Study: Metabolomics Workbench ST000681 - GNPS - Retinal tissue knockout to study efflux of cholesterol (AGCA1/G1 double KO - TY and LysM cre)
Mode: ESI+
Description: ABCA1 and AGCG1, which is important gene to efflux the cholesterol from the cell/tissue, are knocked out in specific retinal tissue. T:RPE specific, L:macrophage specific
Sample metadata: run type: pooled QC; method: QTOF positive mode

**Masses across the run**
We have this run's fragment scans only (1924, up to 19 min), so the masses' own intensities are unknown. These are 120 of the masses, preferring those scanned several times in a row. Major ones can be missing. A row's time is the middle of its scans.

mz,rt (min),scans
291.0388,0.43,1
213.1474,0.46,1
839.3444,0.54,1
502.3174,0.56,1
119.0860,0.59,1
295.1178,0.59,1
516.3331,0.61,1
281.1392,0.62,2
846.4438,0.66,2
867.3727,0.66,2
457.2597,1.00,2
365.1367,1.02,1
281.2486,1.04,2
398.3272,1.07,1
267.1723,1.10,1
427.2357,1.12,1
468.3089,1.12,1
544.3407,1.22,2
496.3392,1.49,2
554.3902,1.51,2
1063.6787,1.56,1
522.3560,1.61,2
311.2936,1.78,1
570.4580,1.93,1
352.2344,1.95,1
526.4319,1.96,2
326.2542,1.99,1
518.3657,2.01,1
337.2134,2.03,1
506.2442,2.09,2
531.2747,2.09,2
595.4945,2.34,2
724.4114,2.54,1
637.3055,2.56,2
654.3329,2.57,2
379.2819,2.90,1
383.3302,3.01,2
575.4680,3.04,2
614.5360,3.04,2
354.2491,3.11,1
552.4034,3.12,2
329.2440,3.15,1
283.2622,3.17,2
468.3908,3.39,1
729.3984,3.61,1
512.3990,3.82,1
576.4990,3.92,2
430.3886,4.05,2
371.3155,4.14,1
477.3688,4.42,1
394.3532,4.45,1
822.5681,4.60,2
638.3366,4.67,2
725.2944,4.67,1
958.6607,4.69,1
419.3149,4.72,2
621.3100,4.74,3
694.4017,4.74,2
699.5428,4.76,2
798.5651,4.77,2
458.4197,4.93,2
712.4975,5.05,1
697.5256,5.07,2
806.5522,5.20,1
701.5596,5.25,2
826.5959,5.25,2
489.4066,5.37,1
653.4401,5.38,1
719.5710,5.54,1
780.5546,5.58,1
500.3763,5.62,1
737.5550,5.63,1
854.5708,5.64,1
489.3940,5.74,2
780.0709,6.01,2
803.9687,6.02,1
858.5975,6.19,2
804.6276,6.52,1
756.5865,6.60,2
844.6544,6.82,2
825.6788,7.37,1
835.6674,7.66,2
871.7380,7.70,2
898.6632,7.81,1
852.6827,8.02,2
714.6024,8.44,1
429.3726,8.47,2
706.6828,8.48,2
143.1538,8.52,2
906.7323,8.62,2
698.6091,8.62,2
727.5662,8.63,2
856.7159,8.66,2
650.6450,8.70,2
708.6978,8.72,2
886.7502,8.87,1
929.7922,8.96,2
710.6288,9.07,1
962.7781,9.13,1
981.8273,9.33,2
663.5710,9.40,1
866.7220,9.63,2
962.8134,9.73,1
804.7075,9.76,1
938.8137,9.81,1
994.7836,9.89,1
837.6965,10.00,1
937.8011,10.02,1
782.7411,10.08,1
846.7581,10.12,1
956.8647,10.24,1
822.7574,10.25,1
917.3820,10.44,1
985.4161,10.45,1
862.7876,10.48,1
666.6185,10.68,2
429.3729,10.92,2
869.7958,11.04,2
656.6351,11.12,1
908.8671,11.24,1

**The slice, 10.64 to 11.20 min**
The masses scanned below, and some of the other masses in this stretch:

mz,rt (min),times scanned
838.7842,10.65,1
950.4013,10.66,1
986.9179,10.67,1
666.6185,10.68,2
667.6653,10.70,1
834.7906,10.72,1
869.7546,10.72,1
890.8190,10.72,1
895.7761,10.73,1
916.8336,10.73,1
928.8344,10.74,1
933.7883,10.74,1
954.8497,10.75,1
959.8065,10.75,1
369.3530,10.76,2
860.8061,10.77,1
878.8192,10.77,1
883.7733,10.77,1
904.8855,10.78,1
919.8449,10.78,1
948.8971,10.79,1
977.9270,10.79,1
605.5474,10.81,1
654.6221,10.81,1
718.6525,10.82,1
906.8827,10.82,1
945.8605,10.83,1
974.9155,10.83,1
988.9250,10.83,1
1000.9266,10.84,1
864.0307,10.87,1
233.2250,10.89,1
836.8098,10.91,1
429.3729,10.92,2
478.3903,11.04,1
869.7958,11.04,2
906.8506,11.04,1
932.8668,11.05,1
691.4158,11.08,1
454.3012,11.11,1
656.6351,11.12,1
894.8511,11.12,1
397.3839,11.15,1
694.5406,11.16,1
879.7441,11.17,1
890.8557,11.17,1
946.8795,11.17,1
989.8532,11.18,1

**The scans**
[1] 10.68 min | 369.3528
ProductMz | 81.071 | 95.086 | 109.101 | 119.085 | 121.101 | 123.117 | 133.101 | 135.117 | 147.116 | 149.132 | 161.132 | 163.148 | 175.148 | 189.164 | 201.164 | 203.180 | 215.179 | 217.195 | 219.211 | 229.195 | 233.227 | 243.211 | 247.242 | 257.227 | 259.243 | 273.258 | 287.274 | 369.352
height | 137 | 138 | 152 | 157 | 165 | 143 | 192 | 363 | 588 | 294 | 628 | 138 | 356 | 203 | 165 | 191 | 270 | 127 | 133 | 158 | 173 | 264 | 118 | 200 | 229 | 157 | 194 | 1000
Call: Ion formula C27H45+; adduct and structure open. Estimated probability 1.00. Likely class: Steroids and steroid derivatives.
Annotated peaks:
- 369.352 precursor
- 287.274 C21H35+ (C6H10 lost)
- 273.258 C20H33+ (C7H12 lost)
- 259.243 C19H31+
- 257.227 C19H29+
- 247.242 C18H31+
- 243.211 C18H27+
- 233.227 C17H29+
- 229.195 C17H25+
- 219.211 C16H27+
- 217.195 C16H25+
- 215.179 C16H23+
- 203.180 C15H23+
- 201.164 C15H21+
- 189.164 C14H21+
- 175.148 C13H19+
- 163.148 C12H19+
- 161.132 C12H17+
- 149.132 C11H17+
- 147.116 C11H15+
- 135.117 C10H15+
- 133.101 C10H13+
- 123.117 C9H15+
- 121.101 C9H13+
- 119.085 C9H11+
- 109.101 C8H13+
- 95.086 C7H11+
- 81.071 C6H9+

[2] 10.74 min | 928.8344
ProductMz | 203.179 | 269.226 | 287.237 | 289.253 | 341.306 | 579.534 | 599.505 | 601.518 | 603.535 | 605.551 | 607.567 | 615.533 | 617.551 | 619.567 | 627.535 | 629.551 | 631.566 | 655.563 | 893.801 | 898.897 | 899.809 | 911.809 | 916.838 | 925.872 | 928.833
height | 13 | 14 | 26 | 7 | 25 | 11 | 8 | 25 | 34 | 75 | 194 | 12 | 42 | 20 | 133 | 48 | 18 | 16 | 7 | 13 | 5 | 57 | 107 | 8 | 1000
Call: triacylglycerol; TG 56:4; C59H106O6; [M+NH4]+. Sum composition; the individual chains are not resolved.
Annotated peaks:
- 928.833 precursor
- 911.809 C59H107O6+ (NH3 lost)
- 655.563 C43H75O4+
- 631.566 C41H75O4+
- 629.551 C41H73O4+
- 627.535 C41H71O4+
- 619.567 C40H75O4+
- 617.551 C40H73O4+
- 615.533 C40H71O4+
- 607.567 C39H75O4+
- 605.551 C39H73O4+
- 603.535 C39H71O4+
- 601.518 C39H69O4+
- 599.505 C39H67O4+
- 579.534 C37H71O4+
- 341.306 C21H41O3+
- 287.237 C20H31O+
- 269.226 C20H29+
- 203.179 C15H23+

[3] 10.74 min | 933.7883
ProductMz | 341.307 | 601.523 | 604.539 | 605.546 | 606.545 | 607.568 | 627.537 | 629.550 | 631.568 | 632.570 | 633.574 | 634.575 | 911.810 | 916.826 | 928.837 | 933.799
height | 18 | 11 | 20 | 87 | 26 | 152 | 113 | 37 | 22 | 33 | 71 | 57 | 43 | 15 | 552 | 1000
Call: Elutes with scan 2, and the two masses fit one molecule, C59H106O6, as [M+NH4]+ there and [M+Na]+ here. So this ion is probably C59H106NaO6+.

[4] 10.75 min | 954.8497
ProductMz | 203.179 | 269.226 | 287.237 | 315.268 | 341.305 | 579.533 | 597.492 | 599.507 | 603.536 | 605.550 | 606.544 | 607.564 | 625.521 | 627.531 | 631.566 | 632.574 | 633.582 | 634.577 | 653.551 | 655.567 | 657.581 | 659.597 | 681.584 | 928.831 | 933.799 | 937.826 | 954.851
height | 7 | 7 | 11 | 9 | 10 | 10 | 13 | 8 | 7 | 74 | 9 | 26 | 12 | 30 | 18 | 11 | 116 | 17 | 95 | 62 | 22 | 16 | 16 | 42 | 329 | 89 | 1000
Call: Lipid: TG 58:5 (C61H108O6, [M+NH4]+).
Annotated peaks:
- 954.851 precursor
- 937.826 C61H109O6+ (NH3 lost)
- 928.831 C59H110NO6+ (C2H2 lost)
- 681.584 C45H77O4+
- 659.597 C43H79O4+
- 657.581 C43H77O4+
- 655.567 C43H75O4+
- 653.551 C43H73O4+
- 634.577 C40H76NO4+
- 633.582 C41H77O4+
- 631.566 C41H75O4+
- 627.531 C41H71O4+
- 607.564 C39H75O4+
- 605.550 C39H73O4+

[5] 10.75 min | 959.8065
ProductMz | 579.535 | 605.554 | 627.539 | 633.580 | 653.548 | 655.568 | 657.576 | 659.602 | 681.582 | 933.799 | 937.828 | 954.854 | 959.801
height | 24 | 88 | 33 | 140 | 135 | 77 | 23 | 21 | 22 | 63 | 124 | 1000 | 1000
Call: Appears at about the same time as scan 4, and the two masses fit one molecule, C61H108O6, as [M+NH4]+ there and [M+Na]+ here. So this ion is probably C61H108NaO6+.

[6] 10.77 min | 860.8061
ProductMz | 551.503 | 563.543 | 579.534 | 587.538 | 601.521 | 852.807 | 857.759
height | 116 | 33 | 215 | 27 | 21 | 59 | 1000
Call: Ion formula C55H106NO5+; adduct and structure open. Some main peaks are unassigned, so the spectrum may be mixed.

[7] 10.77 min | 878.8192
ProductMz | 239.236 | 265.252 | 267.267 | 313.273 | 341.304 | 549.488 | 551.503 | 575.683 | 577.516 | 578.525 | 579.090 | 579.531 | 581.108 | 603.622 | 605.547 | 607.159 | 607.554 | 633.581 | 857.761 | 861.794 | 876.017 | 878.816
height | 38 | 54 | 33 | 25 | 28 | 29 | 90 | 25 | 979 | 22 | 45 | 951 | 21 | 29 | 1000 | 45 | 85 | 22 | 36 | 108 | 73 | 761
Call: [M+NH4]+ of TG 52:1, C55H104O6 (rule-based lipid annotation). Sum composition; the individual chains are not resolved.
Annotated peaks:
- 878.816 precursor
- 861.794 C55H105O6+ (NH3 lost)
- 605.547 C39H73O4+
- 579.531 C37H71O4+
- 577.516 C37H69O4+
- 551.503 C35H67O4+
- 265.252 C18H33O+

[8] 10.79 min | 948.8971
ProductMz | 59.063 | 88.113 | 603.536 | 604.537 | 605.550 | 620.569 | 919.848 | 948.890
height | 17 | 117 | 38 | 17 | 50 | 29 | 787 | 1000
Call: Tentative composition C60H118NO6+. Estimated probability 0.79.
Annotated peaks:
- 948.890 precursor
- 605.550 C39H73O4+

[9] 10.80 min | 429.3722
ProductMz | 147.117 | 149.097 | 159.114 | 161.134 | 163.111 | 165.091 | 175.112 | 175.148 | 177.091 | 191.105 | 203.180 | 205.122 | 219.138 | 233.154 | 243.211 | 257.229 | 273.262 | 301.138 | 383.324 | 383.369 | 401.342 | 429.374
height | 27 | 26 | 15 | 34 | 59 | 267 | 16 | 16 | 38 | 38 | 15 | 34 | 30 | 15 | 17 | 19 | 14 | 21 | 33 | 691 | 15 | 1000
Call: Tentative composition C29H49O2+. The call may need more than this one scan. Estimated probability 0.69.
Structure candidates for C29H48O2 [M+H]+, most likely first:
- CCC(CCC(C)C1CCC2C3C(=O)C=C4CC(O)CCC4(C)C3CCC12C)C(C)C, p=0.22
- Stigmastane-3,6-dione, CCC(CCC(C)C1CCC2C3CC(=O)C4CC(=O)CCC4(C)C3CCC12C)C(C)C, p=0.03
- CCC(CCC(C)C1CCC2C3C(C=O)=C4CC(O)CCC4(C)C3CCC12C)C(C)C, p=0.03
- not listed, p=0.72
Annotated peaks:
- 429.374 precursor
- 383.369 C28H47+ (CH2O2 lost)
- 219.138 C14H19O2+
- 205.122 C13H17O2+
- 191.105 C12H15O2+
- 177.091 C11H13O2+
- 165.091 C10H13O2+
- 163.111 C11H15O+

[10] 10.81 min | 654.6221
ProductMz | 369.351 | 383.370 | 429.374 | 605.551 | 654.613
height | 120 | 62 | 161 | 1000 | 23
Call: Tentative composition C44H80NO2+.

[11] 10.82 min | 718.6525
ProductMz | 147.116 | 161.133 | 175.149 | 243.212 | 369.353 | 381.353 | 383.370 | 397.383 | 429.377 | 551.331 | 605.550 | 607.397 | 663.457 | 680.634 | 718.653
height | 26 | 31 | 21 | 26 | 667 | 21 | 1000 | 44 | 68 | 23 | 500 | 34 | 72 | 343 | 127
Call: Ion formula C49H84NO2+; adduct and structure open. Estimated probability 0.95. Likely class: Steroids and steroid derivatives.
Annotated peaks:
- 718.653 precursor
- 680.634 C46H82NO2+ (C3H2 lost)
- 605.550 C42H71NO+•
- 397.383 C29H49+
- 369.353 C27H45+

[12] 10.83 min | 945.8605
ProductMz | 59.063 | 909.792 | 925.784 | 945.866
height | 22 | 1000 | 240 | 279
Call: Tentative composition C59H113N2O6+. Another ion of the same compound would help confirm this. Some main peaks are unassigned, so the spectrum may be mixed.

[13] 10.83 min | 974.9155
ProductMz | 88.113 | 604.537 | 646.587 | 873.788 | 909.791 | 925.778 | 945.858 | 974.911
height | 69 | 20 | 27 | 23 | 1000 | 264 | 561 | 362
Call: Tentative composition C62H120NO6+. This scan alone may not settle the call. Some main peaks are unassigned, so the spectrum may be mixed.

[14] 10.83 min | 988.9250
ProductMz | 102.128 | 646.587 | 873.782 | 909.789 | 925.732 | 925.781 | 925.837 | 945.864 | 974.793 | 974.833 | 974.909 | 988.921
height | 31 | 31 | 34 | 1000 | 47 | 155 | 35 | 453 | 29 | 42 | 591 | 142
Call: Tentative composition C63H122NO6+.

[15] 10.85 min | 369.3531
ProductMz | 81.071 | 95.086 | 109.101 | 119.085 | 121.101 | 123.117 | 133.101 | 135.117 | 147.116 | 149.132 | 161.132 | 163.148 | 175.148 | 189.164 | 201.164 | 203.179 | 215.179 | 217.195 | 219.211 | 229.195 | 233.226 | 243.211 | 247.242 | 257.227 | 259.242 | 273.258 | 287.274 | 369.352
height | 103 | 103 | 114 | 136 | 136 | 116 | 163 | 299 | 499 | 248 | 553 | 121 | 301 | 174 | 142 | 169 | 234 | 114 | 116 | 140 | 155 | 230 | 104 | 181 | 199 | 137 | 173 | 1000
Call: Ion formula C27H45+; adduct and structure open. Estimated probability 1.00. Likely class: Steroids and steroid derivatives.
Annotated peaks:
- 369.352 precursor
- 287.274 C21H35+ (C6H10 lost)
- 273.258 C20H33+ (C7H12 lost)
- 259.242 C19H31+
- 257.227 C19H29+
- 247.242 C18H31+
- 243.211 C18H27+
- 233.226 C17H29+
- 229.195 C17H25+
- 219.211 C16H27+
- 217.195 C16H25+
- 215.179 C16H23+
- 203.179 C15H23+
- 201.164 C15H21+
- 189.164 C14H21+
- 175.148 C13H19+
- 163.148 C12H19+
- 161.132 C12H17+
- 149.132 C11H17+
- 147.116 C11H15+
- 135.117 C10H15+
- 133.101 C10H13+
- 123.117 C9H15+
- 121.101 C9H13+
- 119.085 C9H11+
- 109.101 C8H13+
- 95.086 C7H11+

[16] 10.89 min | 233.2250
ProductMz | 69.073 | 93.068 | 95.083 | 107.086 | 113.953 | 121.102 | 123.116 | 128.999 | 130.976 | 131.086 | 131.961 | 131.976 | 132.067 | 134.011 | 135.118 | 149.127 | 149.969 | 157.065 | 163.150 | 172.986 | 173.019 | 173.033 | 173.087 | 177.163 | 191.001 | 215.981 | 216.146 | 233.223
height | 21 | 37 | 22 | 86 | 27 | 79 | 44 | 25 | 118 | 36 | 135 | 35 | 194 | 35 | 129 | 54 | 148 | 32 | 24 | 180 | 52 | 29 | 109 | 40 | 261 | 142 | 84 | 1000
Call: Losses from the precursor: C4H8 to 177.163. Small ions: 123.116 C9H15+, 107.086 C8H11+. No confident formula. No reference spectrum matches.

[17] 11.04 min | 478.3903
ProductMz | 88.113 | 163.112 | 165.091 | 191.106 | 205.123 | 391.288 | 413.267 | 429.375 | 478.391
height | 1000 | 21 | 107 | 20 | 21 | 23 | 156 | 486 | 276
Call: Tentative composition C29H52NO4+. Estimated probability 0.59.
Annotated peaks:
- 478.391 precursor
- 165.091 C10H13O2+
- 88.113 C5H14N+

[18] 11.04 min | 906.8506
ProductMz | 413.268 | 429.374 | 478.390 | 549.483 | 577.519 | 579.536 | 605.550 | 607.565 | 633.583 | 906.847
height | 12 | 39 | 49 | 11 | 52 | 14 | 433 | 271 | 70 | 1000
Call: triacylglycerol; TG 54:1; C57H108O6; [M+NH4]+. Sum composition; the individual chains are not resolved.
Annotated peaks:
- 906.847 precursor
- 633.583 C41H77O4+
- 607.565 C39H75O4+
- 605.550 C39H73O4+
- 577.519 C37H69O4+
- 478.390 C29H52NO4+
- 429.374 C29H49O2+

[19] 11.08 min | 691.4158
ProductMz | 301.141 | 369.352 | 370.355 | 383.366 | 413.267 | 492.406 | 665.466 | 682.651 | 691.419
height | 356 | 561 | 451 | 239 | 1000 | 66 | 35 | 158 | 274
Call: Tentative composition C40H60NaO8+. Estimated probability 0.68.
Annotated peaks:
- 691.419 precursor
- 369.352 C27H45+
- 301.141 C16H22NaO4+

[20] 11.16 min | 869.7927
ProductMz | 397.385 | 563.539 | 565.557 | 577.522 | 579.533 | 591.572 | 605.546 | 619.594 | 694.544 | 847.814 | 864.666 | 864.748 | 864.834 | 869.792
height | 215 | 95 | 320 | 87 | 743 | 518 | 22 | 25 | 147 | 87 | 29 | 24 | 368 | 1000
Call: Tentative composition C55H106NaO5+.
Annotated peaks:
- 869.792 precursor
- 577.522 C37H69O4+
- 565.557 C37H73O3+
- 397.385 C29H49+

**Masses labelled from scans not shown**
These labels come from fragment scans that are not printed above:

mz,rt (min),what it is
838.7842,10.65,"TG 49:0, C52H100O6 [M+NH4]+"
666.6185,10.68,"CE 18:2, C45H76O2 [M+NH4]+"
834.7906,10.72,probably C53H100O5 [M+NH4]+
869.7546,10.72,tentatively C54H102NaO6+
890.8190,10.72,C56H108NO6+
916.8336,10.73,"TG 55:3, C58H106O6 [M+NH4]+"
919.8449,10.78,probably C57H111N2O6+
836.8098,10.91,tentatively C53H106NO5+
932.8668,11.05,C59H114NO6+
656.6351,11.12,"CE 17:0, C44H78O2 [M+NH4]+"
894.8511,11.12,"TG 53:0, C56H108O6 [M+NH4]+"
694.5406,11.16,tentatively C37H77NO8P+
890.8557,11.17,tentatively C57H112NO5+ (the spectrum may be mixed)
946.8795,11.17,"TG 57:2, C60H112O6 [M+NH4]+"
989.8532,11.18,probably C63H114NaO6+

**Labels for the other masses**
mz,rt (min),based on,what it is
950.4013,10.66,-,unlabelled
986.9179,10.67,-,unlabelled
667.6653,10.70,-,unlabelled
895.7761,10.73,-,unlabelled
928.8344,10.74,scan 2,"TG 56:4, C59H106O6 [M+NH4]+"
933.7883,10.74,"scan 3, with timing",probably [M+Na]+ of the molecule that gives 928.8344 (TG 56:4)
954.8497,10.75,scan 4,"TG 58:5, C61H108O6 [M+NH4]+"
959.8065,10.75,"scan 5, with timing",probably [M+Na]+ of the molecule that gives 954.8497 (TG 58:5)
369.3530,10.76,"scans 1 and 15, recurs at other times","C27H45+ (perhaps background, or a peak's tail)"
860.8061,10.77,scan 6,probably C55H106NO5+ (the spectrum may be mixed)
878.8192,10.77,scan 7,"TG 52:1, C55H104O6 [M+NH4]+"
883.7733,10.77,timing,probably [M+Na]+ of the molecule that gives 878.8192 (TG 52:1)
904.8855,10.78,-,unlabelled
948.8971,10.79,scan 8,tentatively C60H118NO6+
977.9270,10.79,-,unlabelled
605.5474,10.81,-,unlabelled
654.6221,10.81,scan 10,tentatively C44H80NO2+
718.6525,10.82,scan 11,C49H84NO2+
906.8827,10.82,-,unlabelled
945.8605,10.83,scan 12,tentatively C59H113N2O6+ (the spectrum may be mixed)
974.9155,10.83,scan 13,tentatively C62H120NO6+ (the spectrum may be mixed)
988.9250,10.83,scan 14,tentatively C63H122NO6+
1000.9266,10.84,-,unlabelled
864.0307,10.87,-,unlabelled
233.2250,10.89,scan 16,unlabelled
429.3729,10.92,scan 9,tentatively C29H49O2+
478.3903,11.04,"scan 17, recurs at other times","tentatively C29H52NO4+ (perhaps background, or a peak's tail)"
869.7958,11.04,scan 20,tentatively C55H106NaO5+
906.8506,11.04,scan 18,"TG 54:1, C57H108O6 [M+NH4]+"
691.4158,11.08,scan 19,tentatively C40H60NaO8+
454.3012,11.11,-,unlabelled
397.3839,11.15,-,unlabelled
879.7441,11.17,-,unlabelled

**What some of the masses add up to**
- At 10.74 min, 2 masses probably come from one molecule, TG 56:4 (C59H106O6): 928.8344 [M+NH4]+ and 933.7883 [M+Na]+.
- At 10.75 min, 2 masses probably come from one molecule, TG 58:5 (C61H108O6): 954.8497 [M+NH4]+ and 959.8065 [M+Na]+.
- At 10.77 min, 2 masses probably come from one molecule, TG 52:1 (C55H104O6): 878.8192 [M+NH4]+ and 883.7733 [M+Na]+.